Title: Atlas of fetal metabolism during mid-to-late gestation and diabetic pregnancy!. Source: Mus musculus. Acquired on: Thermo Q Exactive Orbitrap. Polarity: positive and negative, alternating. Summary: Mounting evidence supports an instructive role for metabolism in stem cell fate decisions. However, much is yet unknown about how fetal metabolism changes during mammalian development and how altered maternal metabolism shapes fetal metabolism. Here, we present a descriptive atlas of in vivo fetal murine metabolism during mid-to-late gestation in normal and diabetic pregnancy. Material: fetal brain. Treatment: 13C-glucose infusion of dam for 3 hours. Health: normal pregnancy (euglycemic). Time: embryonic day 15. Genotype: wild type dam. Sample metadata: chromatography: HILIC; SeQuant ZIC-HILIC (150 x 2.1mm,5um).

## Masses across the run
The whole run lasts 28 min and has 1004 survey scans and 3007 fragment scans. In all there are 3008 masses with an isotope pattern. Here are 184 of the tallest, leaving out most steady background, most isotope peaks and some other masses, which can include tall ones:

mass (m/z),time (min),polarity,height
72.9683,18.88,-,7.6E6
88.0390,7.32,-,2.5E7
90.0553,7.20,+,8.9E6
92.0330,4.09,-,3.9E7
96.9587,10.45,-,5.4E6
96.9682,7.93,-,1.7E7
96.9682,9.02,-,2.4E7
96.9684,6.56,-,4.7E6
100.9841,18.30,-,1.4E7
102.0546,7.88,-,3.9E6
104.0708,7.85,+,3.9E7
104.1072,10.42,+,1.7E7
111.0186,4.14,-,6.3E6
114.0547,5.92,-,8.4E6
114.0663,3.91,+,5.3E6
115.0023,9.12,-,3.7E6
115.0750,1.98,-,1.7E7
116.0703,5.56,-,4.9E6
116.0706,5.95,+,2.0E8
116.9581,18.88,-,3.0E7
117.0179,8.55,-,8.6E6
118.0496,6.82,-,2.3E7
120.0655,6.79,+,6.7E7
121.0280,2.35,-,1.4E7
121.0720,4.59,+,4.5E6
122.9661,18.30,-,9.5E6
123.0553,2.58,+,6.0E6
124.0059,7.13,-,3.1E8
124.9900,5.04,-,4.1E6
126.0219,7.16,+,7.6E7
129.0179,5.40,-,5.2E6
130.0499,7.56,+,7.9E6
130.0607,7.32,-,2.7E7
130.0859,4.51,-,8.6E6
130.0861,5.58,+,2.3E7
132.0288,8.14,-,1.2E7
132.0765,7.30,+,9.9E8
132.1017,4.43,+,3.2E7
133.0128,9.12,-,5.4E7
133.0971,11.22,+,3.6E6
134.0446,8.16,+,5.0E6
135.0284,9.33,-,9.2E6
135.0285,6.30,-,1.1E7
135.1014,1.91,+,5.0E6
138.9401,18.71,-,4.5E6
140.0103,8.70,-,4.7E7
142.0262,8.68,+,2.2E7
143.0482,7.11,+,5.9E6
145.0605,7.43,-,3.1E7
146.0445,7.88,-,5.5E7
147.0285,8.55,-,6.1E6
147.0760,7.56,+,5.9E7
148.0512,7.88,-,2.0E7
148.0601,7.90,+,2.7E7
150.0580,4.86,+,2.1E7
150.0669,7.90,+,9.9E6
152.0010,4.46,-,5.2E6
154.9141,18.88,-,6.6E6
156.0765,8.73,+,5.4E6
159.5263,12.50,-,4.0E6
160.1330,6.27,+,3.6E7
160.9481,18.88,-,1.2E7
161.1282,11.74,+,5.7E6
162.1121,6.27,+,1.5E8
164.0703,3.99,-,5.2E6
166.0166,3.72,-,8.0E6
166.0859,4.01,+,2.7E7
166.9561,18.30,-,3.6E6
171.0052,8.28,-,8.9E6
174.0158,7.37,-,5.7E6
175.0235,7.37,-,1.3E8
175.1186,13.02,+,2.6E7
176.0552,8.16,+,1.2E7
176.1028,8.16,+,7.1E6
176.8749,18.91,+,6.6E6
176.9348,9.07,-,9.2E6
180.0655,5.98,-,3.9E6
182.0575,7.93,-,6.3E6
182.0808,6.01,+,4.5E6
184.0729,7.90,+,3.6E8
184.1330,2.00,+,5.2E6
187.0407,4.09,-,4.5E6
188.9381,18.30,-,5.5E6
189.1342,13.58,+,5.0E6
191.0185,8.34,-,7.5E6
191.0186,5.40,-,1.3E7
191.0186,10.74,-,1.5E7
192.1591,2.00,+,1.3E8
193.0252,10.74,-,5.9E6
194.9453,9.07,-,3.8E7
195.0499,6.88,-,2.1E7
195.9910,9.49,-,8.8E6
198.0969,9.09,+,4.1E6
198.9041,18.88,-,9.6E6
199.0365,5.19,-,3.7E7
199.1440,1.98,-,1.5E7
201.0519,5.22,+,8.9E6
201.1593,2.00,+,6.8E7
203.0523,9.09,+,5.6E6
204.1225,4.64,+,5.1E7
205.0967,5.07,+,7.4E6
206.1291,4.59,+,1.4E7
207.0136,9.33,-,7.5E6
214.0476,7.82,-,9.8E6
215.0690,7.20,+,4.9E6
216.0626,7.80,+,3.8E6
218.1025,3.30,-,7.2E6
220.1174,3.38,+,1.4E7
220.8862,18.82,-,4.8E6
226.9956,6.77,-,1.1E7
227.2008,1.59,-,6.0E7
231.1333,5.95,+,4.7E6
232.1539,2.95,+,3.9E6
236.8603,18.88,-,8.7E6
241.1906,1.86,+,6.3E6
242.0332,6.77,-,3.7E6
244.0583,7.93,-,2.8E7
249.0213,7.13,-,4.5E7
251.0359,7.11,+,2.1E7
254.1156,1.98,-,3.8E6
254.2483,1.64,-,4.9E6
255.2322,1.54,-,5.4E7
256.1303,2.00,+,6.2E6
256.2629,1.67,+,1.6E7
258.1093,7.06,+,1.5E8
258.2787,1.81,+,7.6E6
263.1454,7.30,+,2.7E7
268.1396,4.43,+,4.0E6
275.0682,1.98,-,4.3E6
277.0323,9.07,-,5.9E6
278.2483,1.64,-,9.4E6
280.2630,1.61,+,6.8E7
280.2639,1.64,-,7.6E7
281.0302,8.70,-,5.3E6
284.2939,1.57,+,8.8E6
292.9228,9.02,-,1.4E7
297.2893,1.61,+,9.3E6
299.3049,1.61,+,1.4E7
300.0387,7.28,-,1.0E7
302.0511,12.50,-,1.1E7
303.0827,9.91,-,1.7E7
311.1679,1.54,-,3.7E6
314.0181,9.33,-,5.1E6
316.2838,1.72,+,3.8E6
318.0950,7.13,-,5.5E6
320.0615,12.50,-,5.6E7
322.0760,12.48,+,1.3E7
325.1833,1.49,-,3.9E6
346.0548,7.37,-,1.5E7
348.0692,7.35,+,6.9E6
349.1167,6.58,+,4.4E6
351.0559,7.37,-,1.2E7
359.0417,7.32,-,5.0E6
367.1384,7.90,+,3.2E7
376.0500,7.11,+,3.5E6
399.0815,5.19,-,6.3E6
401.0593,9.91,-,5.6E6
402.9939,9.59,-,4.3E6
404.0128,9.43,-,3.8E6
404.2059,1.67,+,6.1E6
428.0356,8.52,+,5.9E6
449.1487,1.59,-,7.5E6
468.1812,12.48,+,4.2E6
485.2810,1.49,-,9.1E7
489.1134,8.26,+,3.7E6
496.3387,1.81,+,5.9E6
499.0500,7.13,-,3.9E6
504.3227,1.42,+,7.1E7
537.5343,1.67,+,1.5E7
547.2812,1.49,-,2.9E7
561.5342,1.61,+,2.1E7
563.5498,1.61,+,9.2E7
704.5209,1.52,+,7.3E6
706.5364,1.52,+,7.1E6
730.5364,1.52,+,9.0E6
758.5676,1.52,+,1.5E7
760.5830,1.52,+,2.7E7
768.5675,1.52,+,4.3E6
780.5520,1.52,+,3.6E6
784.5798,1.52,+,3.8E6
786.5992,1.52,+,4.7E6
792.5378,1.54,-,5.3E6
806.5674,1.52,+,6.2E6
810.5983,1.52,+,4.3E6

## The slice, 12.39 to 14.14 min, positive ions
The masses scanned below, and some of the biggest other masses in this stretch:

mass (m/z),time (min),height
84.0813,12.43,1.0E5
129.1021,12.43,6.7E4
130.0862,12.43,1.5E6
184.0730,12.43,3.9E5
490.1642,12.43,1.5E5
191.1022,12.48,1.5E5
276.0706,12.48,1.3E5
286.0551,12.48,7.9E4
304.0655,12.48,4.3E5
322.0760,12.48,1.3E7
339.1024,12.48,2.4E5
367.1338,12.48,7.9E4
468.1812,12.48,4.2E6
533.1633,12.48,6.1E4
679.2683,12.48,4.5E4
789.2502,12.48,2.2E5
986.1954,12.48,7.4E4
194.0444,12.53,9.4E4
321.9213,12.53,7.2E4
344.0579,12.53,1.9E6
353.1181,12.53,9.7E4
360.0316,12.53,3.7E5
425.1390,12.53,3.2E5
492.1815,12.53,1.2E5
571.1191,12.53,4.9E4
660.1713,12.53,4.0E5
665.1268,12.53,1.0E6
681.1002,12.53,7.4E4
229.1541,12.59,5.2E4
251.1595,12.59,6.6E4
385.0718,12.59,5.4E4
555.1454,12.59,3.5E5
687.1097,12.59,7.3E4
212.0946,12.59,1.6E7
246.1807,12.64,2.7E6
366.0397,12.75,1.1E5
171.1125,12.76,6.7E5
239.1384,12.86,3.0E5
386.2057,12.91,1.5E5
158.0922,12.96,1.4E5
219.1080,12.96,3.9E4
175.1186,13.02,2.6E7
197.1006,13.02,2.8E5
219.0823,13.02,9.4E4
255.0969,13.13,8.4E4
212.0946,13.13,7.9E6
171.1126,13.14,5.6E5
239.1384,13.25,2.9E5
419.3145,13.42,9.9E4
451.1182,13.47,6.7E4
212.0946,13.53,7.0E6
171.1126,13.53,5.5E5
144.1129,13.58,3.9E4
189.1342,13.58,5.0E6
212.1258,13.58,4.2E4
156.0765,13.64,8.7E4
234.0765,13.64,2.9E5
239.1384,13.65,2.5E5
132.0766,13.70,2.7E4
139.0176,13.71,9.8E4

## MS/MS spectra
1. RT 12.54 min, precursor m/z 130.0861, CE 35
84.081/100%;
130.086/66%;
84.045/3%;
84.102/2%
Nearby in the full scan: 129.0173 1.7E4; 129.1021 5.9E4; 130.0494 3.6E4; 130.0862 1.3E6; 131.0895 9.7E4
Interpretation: Ion formula C6H12NO2+; adduct and structure open. (p = 1.00).
Peak assignments: m/z 130.086 precursor | m/z 84.081 C5H10N+ (loss of CH2O2)

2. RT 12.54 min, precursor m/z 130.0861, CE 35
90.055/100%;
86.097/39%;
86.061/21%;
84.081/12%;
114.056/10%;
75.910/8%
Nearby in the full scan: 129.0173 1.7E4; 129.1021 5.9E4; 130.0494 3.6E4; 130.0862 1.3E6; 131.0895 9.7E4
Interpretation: Ion formula C6H12NO2+; adduct and structure open. (p = 1.00).
Peak assignments: m/z 114.056 C5H8NO2+ (loss of CH4) | m/z 90.055 C3H8NO2+ (loss of C3H4) | m/z 86.097 C5H12N+ (loss of CO2) | m/z 86.061 C4H8NO+ (loss of C2H4O) | m/z 84.081 C5H10N+ (loss of CH2O2)

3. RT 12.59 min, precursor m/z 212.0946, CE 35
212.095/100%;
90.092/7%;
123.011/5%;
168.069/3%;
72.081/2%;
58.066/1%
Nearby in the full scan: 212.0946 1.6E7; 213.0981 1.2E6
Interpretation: Ion formula C7H18NO4S+; adduct and structure open. (p = 1.00).
Peak assignments: m/z 212.095 precursor | m/z 168.069 C5H14NO3S+ (loss of C2H4O) | m/z 123.011 C3H7O3S+ (loss of C4H11NO) | m/z 90.092 C4H12NO+ | m/z 72.081 C4H10N+ | m/z 58.066 C3H8N+

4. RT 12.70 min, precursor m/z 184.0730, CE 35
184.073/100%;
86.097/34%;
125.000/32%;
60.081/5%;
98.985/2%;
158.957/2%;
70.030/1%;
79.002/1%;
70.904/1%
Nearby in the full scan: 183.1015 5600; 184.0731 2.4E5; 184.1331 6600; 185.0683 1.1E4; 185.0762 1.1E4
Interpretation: [M]+ of C5H15NO4P: Phosphocholine, C[N+](C)(C)CCOP(=O)([O-])O. (p = 0.96).
Peak assignments: m/z 184.073 precursor | m/z 125.000 C2H6O4P+ (loss of C3H9N) | m/z 98.985 H4O4P+ (loss of C5H11N) | m/z 86.097 C5H12N+ (loss of H3PO4) | m/z 60.081 C3H10N+ protonated trimethylamine
Possible structures for C5H14NO4P [M]+ (probability): Phosphocholine, C[N+](C)(C)CCOP(=O)([O-])O, p=96% | something else, p=4%

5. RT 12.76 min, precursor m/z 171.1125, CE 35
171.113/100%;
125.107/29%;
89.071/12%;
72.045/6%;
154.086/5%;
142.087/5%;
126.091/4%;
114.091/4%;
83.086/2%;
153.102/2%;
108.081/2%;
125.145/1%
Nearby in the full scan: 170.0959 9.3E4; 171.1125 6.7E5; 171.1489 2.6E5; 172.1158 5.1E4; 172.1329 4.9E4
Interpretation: Ion formula C8H15N2O2+; adduct and structure open. (p = 0.99).
Peak assignments: m/z 171.113 precursor | m/z 154.086 C8H12NO2+ (loss of NH3) | m/z 153.102 C8H13N2O+ (loss of H2O) | m/z 142.087 C7H12NO2+ (loss of CH3N) | m/z 126.091 C7H12NO+ (loss of CH3NO) | m/z 125.107 C7H13N2+ (loss of CH2O2) | m/z 114.091 C6H12NO+ (loss of C2H3NO) | m/z 108.081 C7H10N+ (loss of CH5NO2) | m/z 89.071 C3H9N2O+ (loss of C5H6O) | m/z 83.086 C6H11+ (loss of C2H4N2O2) | m/z 72.045 C3H6NO+ (loss of C5H9NO)
Possible structures for C8H14N2O2 [M+H]+ (probability): 1,5-diazecane-2,6-dione, O=C1CCCCNC(=O)CCN1, p=10% | something else, p=90%

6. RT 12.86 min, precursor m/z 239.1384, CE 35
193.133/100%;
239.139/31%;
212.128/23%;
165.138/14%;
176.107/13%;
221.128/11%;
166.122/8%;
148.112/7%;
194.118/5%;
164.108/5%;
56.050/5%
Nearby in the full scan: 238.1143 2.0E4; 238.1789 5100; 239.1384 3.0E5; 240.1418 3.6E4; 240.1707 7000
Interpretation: Ion formula C12H19N2O3+; adduct and structure open. (p = 0.98). Likely class: Carboxylic acids and derivatives.
Peak assignments: m/z 239.139 precursor | m/z 221.128 C12H17N2O2+ (loss of H2O) | m/z 212.128 C11H18NO3+ (loss of HCN) | m/z 194.118 C11H16NO2+ (loss of CH3NO) | m/z 193.133 C11H17N2O+ (loss of CH2O2) | m/z 176.107 C11H14NO+ (loss of CH5NO2) | m/z 166.122 C10H16NO+ (loss of C2H3NO2) | m/z 165.138 C10H17N2+ (loss of C2H2O3) | m/z 164.108 C10H14NO+ (loss of C2H5NO2) | m/z 148.112 C10H14N+ (loss of C2H5NO3) | m/z 56.050 C3H6N+
Possible structures for C12H18N2O3 [M+H]+ (probability): O=C(O)C1C2CNCC(C2)C2CCCC(=O)N21, p=4% | 2-amino-6-(2-formyl-5-methylpyrrol-1-yl)hexanoic acid, Cc1ccc(C=O)n1CCCCC(N)C(=O)O (in silico), p=4% | O=C(O)C1CC2(CN1)CC1(CCCC1)NC2=O, p=3% | something else, p=89%

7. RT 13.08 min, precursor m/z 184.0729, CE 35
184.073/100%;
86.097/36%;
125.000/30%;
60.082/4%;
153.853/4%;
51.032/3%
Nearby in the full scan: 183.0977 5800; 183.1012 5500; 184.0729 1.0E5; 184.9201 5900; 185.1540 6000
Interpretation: Ion formula C5H15NO4P+; adduct and structure open. (p = 1.00).
Peak assignments: m/z 184.073 precursor | m/z 125.000 C2H6O4P+ (loss of C3H9N) | m/z 86.097 C5H12N+ (loss of H3PO4) | m/z 60.082 C3H10N+

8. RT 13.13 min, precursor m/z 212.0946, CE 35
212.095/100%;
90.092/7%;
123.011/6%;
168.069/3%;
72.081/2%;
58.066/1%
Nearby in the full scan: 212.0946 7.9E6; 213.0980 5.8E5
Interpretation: Ion formula C7H18NO4S+; adduct and structure open. (p = 1.00). Likely class: Organic sulfonic acids and derivatives.
Peak assignments: m/z 212.095 precursor | m/z 168.069 C5H14NO3S+ (loss of C2H4O) | m/z 123.011 C3H7O3S+ (loss of C4H11NO) | m/z 90.092 C4H12NO+ | m/z 72.081 C4H10N+ | m/z 58.066 C3H8N+

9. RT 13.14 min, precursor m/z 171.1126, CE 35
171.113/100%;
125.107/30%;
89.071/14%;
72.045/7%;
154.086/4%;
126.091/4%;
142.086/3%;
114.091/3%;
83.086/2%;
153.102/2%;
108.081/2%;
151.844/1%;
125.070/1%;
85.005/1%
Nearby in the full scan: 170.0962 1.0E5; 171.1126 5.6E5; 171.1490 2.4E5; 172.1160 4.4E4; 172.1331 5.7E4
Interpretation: Ion formula C8H15N2O2+; adduct and structure open. (p = 0.99).
Peak assignments: m/z 171.113 precursor | m/z 154.086 C8H12NO2+ (loss of NH3) | m/z 153.102 C8H13N2O+ (loss of H2O) | m/z 142.086 C7H12NO2+ (loss of CH3N) | m/z 126.091 C7H12NO+ (loss of CH3NO) | m/z 125.107 C7H13N2+ (loss of CH2O2) | m/z 114.091 C6H12NO+ (loss of C2H3NO) | m/z 108.081 C7H10N+ (loss of CH5NO2) | m/z 89.071 C3H9N2O+ (loss of C5H6O) | m/z 83.086 C6H11+ (loss of C2H4N2O2) | m/z 72.045 C3H6NO+ (loss of C5H9NO)
Possible structures for C8H14N2O2 [M+H]+ (probability): 1,5-diazecane-2,6-dione, O=C1CCCCNC(=O)CCN1, p=10% | something else, p=90%

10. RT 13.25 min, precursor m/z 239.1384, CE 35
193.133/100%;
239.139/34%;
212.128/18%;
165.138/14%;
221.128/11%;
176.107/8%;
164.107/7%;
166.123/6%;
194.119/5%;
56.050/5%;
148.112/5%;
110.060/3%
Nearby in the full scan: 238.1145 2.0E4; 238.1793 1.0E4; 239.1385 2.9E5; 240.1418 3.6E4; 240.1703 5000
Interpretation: Ion formula C12H19N2O3+; adduct and structure open. (p = 0.98).
Peak assignments: m/z 239.139 precursor | m/z 221.128 C12H17N2O2+ (loss of H2O) | m/z 212.128 C11H18NO3+ (loss of HCN) | m/z 193.133 C11H17N2O+ (loss of CH2O2) | m/z 176.107 C11H14NO+ (loss of CH5NO2) | m/z 166.123 C10H16NO+ (loss of C2H3NO2) | m/z 165.138 C10H17N2+ (loss of C2H2O3) | m/z 164.107 C10H14NO+ (loss of C2H5NO2) | m/z 148.112 C10H14N+ (loss of C2H5NO3) | m/z 56.050 C3H6N+
Possible structures for C12H18N2O3 [M+H]+ (probability): O=C(O)C1C2CNCC(C2)C2CCCC(=O)N21, p=4% | 2-amino-6-(2-formyl-5-methylpyrrol-1-yl)hexanoic acid, Cc1ccc(C=O)n1CCCCC(N)C(=O)O (in silico), p=4% | O=C(O)C1CC2(CN1)CC1(CCCC1)NC2=O, p=3% | something else, p=89%

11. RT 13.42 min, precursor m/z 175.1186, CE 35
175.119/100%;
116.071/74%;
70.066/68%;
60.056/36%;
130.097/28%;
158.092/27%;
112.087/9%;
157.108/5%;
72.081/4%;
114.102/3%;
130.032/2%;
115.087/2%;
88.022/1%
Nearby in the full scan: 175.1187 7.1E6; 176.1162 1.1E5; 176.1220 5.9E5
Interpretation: Level 2: Arginine | C6H14N4O2 | [M+H]+ | N=C(N)NCCCC(N)C(=O)O.
Peak assignments: m/z 175.119 precursor | m/z 158.092 C6H12N3O2+ (loss of NH3) | m/z 157.108 C6H13N4O+ (loss of H2O) | m/z 130.097 C5H12N3O+ (loss of CH3NO) | m/z 116.071 C5H10NO2+ from *CCCC(N)C(=O)O | m/z 115.087 C5H11N2O+ (loss of CH4N2O) | m/z 114.102 C5H12N3+ (loss of CH3NO2) | m/z 112.087 C5H10N3+ (loss of CH5NO2) | m/z 72.081 C4H10N+ | m/z 70.066 C4H8N+

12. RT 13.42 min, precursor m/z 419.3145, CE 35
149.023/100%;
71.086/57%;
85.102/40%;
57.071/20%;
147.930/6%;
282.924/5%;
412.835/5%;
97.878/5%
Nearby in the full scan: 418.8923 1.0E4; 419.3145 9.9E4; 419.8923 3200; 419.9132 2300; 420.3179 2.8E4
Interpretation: Formula only (level 4): ion C26H43O4+; adduct uncertain.
Peak assignments: m/z 149.023 C8H5O3+ | m/z 85.102 C6H13+ | m/z 71.086 C5H11+ | m/z 57.071 C4H9+

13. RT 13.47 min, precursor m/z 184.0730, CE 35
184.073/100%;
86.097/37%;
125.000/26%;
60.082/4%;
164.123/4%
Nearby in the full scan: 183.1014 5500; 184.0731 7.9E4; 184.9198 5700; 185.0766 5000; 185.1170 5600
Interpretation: Ion formula C5H15NO4P+; adduct and structure open. (p = 1.00).
Peak assignments: m/z 184.073 precursor | m/z 125.000 C2H6O4P+ (loss of C3H9N) | m/z 86.097 C5H12N+ (loss of H3PO4) | m/z 60.082 C3H10N+

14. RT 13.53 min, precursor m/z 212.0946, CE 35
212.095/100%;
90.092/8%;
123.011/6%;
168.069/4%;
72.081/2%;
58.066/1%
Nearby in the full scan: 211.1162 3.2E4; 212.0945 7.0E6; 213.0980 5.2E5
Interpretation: Ion formula C7H18NO4S+; adduct and structure open. (p = 1.00).
Peak assignments: m/z 212.095 precursor | m/z 168.069 C5H14NO3S+ (loss of C2H4O) | m/z 123.011 C3H7O3S+ (loss of C4H11NO) | m/z 90.092 C4H12NO+ | m/z 72.081 C4H10N+ | m/z 58.066 C3H8N+

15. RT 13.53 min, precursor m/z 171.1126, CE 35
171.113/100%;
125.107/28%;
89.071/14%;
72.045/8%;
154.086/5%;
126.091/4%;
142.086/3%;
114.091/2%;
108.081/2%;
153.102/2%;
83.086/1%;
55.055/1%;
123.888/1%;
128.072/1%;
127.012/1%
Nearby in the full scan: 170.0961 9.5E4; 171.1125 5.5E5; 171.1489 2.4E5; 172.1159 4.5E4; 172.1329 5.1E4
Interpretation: Ion formula C8H15N2O2+; adduct and structure open. (p = 0.99).
Peak assignments: m/z 171.113 precursor | m/z 154.086 C8H12NO2+ (loss of NH3) | m/z 153.102 C8H13N2O+ (loss of H2O) | m/z 142.086 C7H12NO2+ (loss of CH3N) | m/z 126.091 C7H12NO+ (loss of CH3NO) | m/z 125.107 C7H13N2+ (loss of CH2O2) | m/z 114.091 C6H12NO+ (loss of C2H3NO) | m/z 108.081 C7H10N+ (loss of CH5NO2) | m/z 89.071 C3H9N2O+ (loss of C5H6O) | m/z 83.086 C6H11+ (loss of C2H4N2O2) | m/z 72.045 C3H6NO+ (loss of C5H9NO)
Possible structures for C8H14N2O2 [M+H]+ (probability): 1,5-diazecane-2,6-dione, O=C1CCCCNC(=O)CCN1, p=10% | something else, p=90%

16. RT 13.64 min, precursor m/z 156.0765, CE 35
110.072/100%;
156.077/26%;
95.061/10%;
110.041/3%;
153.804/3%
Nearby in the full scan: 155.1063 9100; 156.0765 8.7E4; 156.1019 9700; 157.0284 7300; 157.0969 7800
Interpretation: Likely formula C6H9N3O2 ([M+H]+, ion C6H10N3O2+). (p = 0.72).
Peak assignments: m/z 156.077 precursor | m/z 110.072 C5H8N3+ (loss of CH2O2) | m/z 95.061 C5H7N2+ (loss of CH3NO2)
Possible structures for C6H9N3O2 [M+H]+ (probability): histidine, NC(Cc1c[nH]cn1)C(=O)O, p=36% | 3-Imidazolyl-alanine, NC(Cc1ncc[nH]1)C(=O)O, p=7% | Cc1ncc(N)n1CC(=O)O (in silico), p=4% | something else, p=53%

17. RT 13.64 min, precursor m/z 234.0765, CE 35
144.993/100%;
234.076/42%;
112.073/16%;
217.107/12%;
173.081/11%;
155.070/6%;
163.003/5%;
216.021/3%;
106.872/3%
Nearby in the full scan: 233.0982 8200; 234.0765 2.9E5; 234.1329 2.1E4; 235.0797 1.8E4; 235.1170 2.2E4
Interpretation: Tentatively C[N+](C)(CCO)CCCS(=O)(=O)[O-] (C7H17NO4S, [M+Na]+). (p = 0.59).
Peak assignments: m/z 234.076 precursor | m/z 163.003 C3H8NaO4S+ (loss of C4H9N) | m/z 144.993 C3H6NaO3S+ (loss of C4H11NO) | m/z 112.073 C4H11NNaO+
Possible structures for C7H17NO4S [M+Na]+ (probability): C[N+](C)(CCO)CCCS(=O)(=O)[O-], p=59% | something else, p=41%

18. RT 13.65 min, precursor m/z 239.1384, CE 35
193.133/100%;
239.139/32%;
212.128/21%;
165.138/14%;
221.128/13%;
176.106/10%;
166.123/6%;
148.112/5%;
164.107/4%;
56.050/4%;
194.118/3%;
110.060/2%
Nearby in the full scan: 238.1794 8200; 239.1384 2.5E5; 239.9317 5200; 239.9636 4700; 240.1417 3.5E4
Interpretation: Ion formula C12H19N2O3+; adduct and structure open. (p = 0.98).
Peak assignments: m/z 239.139 precursor | m/z 221.128 C12H17N2O2+ (loss of H2O) | m/z 212.128 C11H18NO3+ (loss of HCN) | m/z 193.133 C11H17N2O+ (loss of CH2O2) | m/z 176.106 C11H14NO+ (loss of CH5NO2) | m/z 166.123 C10H16NO+ (loss of C2H3NO2) | m/z 165.138 C10H17N2+ (loss of C2H2O3) | m/z 164.107 C10H14NO+ (loss of C2H5NO2) | m/z 148.112 C10H14N+ (loss of C2H5NO3)
Possible structures for C12H18N2O3 [M+H]+ (probability): O=C(O)C1C2CNCC(C2)C2CCCC(=O)N21, p=4% | 2-amino-6-(2-formyl-5-methylpyrrol-1-yl)hexanoic acid, Cc1ccc(C=O)n1CCCCC(N)C(=O)O (in silico), p=4% | O=C(O)C1CC2(CN1)CC1(CCCC1)NC2=O, p=3% | something else, p=89%

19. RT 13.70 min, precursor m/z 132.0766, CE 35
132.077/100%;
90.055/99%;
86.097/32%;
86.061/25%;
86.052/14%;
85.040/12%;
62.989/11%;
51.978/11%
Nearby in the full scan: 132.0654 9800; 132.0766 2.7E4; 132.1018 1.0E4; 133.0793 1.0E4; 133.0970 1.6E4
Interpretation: Low-mass fragments fit 90.055 C3H8NO2+, 86.061 C4H8NO+, 85.040 C3H5N2O+. No confident formula. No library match.

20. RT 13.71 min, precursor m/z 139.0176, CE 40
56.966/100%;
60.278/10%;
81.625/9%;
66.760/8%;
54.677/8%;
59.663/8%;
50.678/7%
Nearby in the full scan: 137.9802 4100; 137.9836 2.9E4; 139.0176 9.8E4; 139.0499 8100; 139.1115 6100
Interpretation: Reads as calcium adduct ion (CaC4H7N2O+). This scan alone may not settle the call. (p = 0.90)

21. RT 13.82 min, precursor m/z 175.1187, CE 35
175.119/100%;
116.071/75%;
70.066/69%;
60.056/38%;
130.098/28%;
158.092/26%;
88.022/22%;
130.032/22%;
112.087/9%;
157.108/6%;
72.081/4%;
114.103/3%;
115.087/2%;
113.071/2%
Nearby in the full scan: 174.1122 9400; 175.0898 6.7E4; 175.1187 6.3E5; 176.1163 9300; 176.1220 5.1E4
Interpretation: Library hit: Arginine; C6H14N4O2; [M+H]+; OC(=O)C(N)CCCNC(=N)N. A positional isomer or stereoisomer could give the same spectrum.
Peak assignments: m/z 175.119 precursor | m/z 158.092 C6H12N3O2+ (loss of NH3) | m/z 157.108 C6H13N4O+ (loss of H2O) | m/z 130.098 C5H12N3O+ (loss of CH3NO) | m/z 116.071 C5H10NO2+ from *CCCC(N)C(=O)O | m/z 115.087 C5H11N2O+ (loss of CH4N2O) | m/z 114.103 C5H12N3+ (loss of CH3NO2) | m/z 113.071 C5H9N2O+ (loss of CH6N2O) | m/z 112.087 C5H10N3+ (loss of CH5NO2) | m/z 72.081 C4H10N+ | m/z 70.066 C4H8N+

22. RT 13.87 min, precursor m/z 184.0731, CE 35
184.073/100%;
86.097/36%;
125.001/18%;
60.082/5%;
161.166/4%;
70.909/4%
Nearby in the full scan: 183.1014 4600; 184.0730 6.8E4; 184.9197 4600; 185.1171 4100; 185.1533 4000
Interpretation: Ion formula C5H15NO4P+; adduct and structure open. (p = 1.00).
Peak assignments: m/z 184.073 precursor | m/z 125.001 C2H6O4P+ (loss of C3H9N) | m/z 86.097 C5H12N+ (loss of H3PO4) | m/z 60.082 C3H10N+

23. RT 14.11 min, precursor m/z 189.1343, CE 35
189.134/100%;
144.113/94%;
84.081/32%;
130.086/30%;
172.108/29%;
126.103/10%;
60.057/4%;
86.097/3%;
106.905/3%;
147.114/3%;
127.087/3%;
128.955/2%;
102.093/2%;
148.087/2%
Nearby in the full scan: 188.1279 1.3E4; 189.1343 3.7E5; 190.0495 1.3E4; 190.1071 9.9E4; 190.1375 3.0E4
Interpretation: Homoarginine, C7H16N4O2, [M+H]+, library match (level 2). SMILES NC(N)=NCCCCC(N)C(=O)O Stereochemistry is not determined.
Peak assignments: m/z 189.134 precursor | m/z 172.108 C7H14N3O2+ (loss of NH3) | m/z 144.113 C6H14N3O+ (loss of CH3NO) | m/z 130.086 C6H12NO2+ from *CCCCC(N)C(=O)O | m/z 127.087 C6H11N2O+ (loss of CH6N2O) | m/z 126.103 C6H12N3+ (loss of CH5NO2) | m/z 86.097 C5H12N+ | m/z 84.081 C5H10N+

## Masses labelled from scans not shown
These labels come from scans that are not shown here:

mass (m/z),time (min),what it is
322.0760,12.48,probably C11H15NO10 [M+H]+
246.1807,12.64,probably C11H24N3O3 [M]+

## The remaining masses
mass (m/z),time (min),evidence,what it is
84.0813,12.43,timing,probably an in-source fragment of the molecule that gives 130.0862 (C6H12NO2+)
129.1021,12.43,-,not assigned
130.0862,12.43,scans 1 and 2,C6H12NO2+
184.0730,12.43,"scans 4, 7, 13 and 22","Phosphocholine, C5H15NO4P [M]+"
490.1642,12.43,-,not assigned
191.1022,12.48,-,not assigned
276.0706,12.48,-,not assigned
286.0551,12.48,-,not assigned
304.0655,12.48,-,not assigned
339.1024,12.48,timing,probably [M+NH4]+ of the molecule that gives 322.0760 (C11H15NO10)
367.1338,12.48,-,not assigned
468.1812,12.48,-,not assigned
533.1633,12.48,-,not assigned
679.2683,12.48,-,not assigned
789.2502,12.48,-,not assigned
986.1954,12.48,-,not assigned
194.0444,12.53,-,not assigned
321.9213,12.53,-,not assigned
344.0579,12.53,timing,probably [M+Na]+ of the molecule that gives 322.0760 (C11H15NO10)
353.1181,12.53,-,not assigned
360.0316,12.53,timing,probably [M+K]+ of the molecule that gives 322.0760 (C11H15NO10)
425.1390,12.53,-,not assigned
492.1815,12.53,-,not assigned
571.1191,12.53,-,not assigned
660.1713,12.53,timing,probably [2M+NH4]+ of the molecule that gives 322.0760 (C11H15NO10)
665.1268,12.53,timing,probably [2M+Na]+ of the molecule that gives 322.0760 (C11H15NO10)
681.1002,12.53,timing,probably [2M+K]+ of the molecule that gives 322.0760 (C11H15NO10)
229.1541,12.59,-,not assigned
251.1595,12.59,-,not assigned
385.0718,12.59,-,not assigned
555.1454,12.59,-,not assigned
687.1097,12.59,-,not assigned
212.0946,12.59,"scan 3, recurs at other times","C7H18NO4S+ (perhaps background, or a peak's tail)"
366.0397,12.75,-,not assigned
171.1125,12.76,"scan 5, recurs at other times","C8H15N2O2+ (perhaps background, or a peak's tail)"
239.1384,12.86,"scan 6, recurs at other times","C12H19N2O3+ (perhaps background, or a peak's tail)"
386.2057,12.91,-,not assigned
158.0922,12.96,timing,probably [M+H-NH3]+ of the molecule that gives 175.1186 (putatively Arginine)
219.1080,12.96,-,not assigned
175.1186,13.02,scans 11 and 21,"putatively Arginine, C6H14N4O2 [M+H]+"
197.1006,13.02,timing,probably [M+Na]+ of the molecule that gives 175.1186 (putatively Arginine)
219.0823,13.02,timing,probably [M+2Na-H]+ of the molecule that gives 175.1186 (putatively Arginine)
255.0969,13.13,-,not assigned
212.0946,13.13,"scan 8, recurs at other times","C7H18NO4S+ (perhaps background, or a peak's tail)"
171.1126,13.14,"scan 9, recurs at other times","C8H15N2O2+ (perhaps background, or a peak's tail)"
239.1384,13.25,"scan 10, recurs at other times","C12H19N2O3+ (perhaps background, or a peak's tail)"
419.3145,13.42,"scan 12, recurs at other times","C26H43O4+ (perhaps background, or a peak's tail)"
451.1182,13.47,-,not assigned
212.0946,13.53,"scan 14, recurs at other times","C7H18NO4S+ (perhaps background, or a peak's tail)"
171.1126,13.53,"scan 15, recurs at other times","C8H15N2O2+ (perhaps background, or a peak's tail)"
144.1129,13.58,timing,probably an in-source fragment of the molecule that gives 189.1342 (putatively Homoarginine)
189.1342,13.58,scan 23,"putatively Homoarginine, C7H16N4O2 [M+H]+"
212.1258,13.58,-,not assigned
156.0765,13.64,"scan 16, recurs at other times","probably C6H9N3O2 [M+H]+ (perhaps background, or a peak's tail)"
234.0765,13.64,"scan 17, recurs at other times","tentatively C[N+](C)(CCO)CCCS(=O)(=O)[O-], C7H17NO4S [M+Na]+, usually a lab contaminant (perhaps background, or a peak's tail)"
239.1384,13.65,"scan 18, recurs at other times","C12H19N2O3+ (perhaps background, or a peak's tail)"
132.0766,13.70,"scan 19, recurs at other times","not assigned (perhaps background, or a peak's tail)"
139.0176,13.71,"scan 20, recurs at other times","probably a calcium adduct ion (perhaps background, or a peak's tail)"

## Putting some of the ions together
- At 12.48 min, 7 masses probably come from one molecule, C11H15NO10: 322.0760 [M+H]+, 344.0579 [M+Na]+, 339.1024 [M+NH4]+, 360.0316 [M+K]+, 665.1268 [2M+Na]+, 660.1713 [2M+NH4]+ and 681.1002 [2M+K]+.
- At 13.02 min, 4 masses probably come from one molecule, putatively Arginine (C6H14N4O2): 175.1186 [M+H]+, 197.1006 [M+Na]+, 219.0823 [M+2Na-H]+ and 158.0922 [M+H-NH3]+.
- At 13.58 min, 2 masses probably come from one molecule, putatively Homoarginine (C7H16N4O2): 189.1342 [M+H]+ and 144.1129 fragment.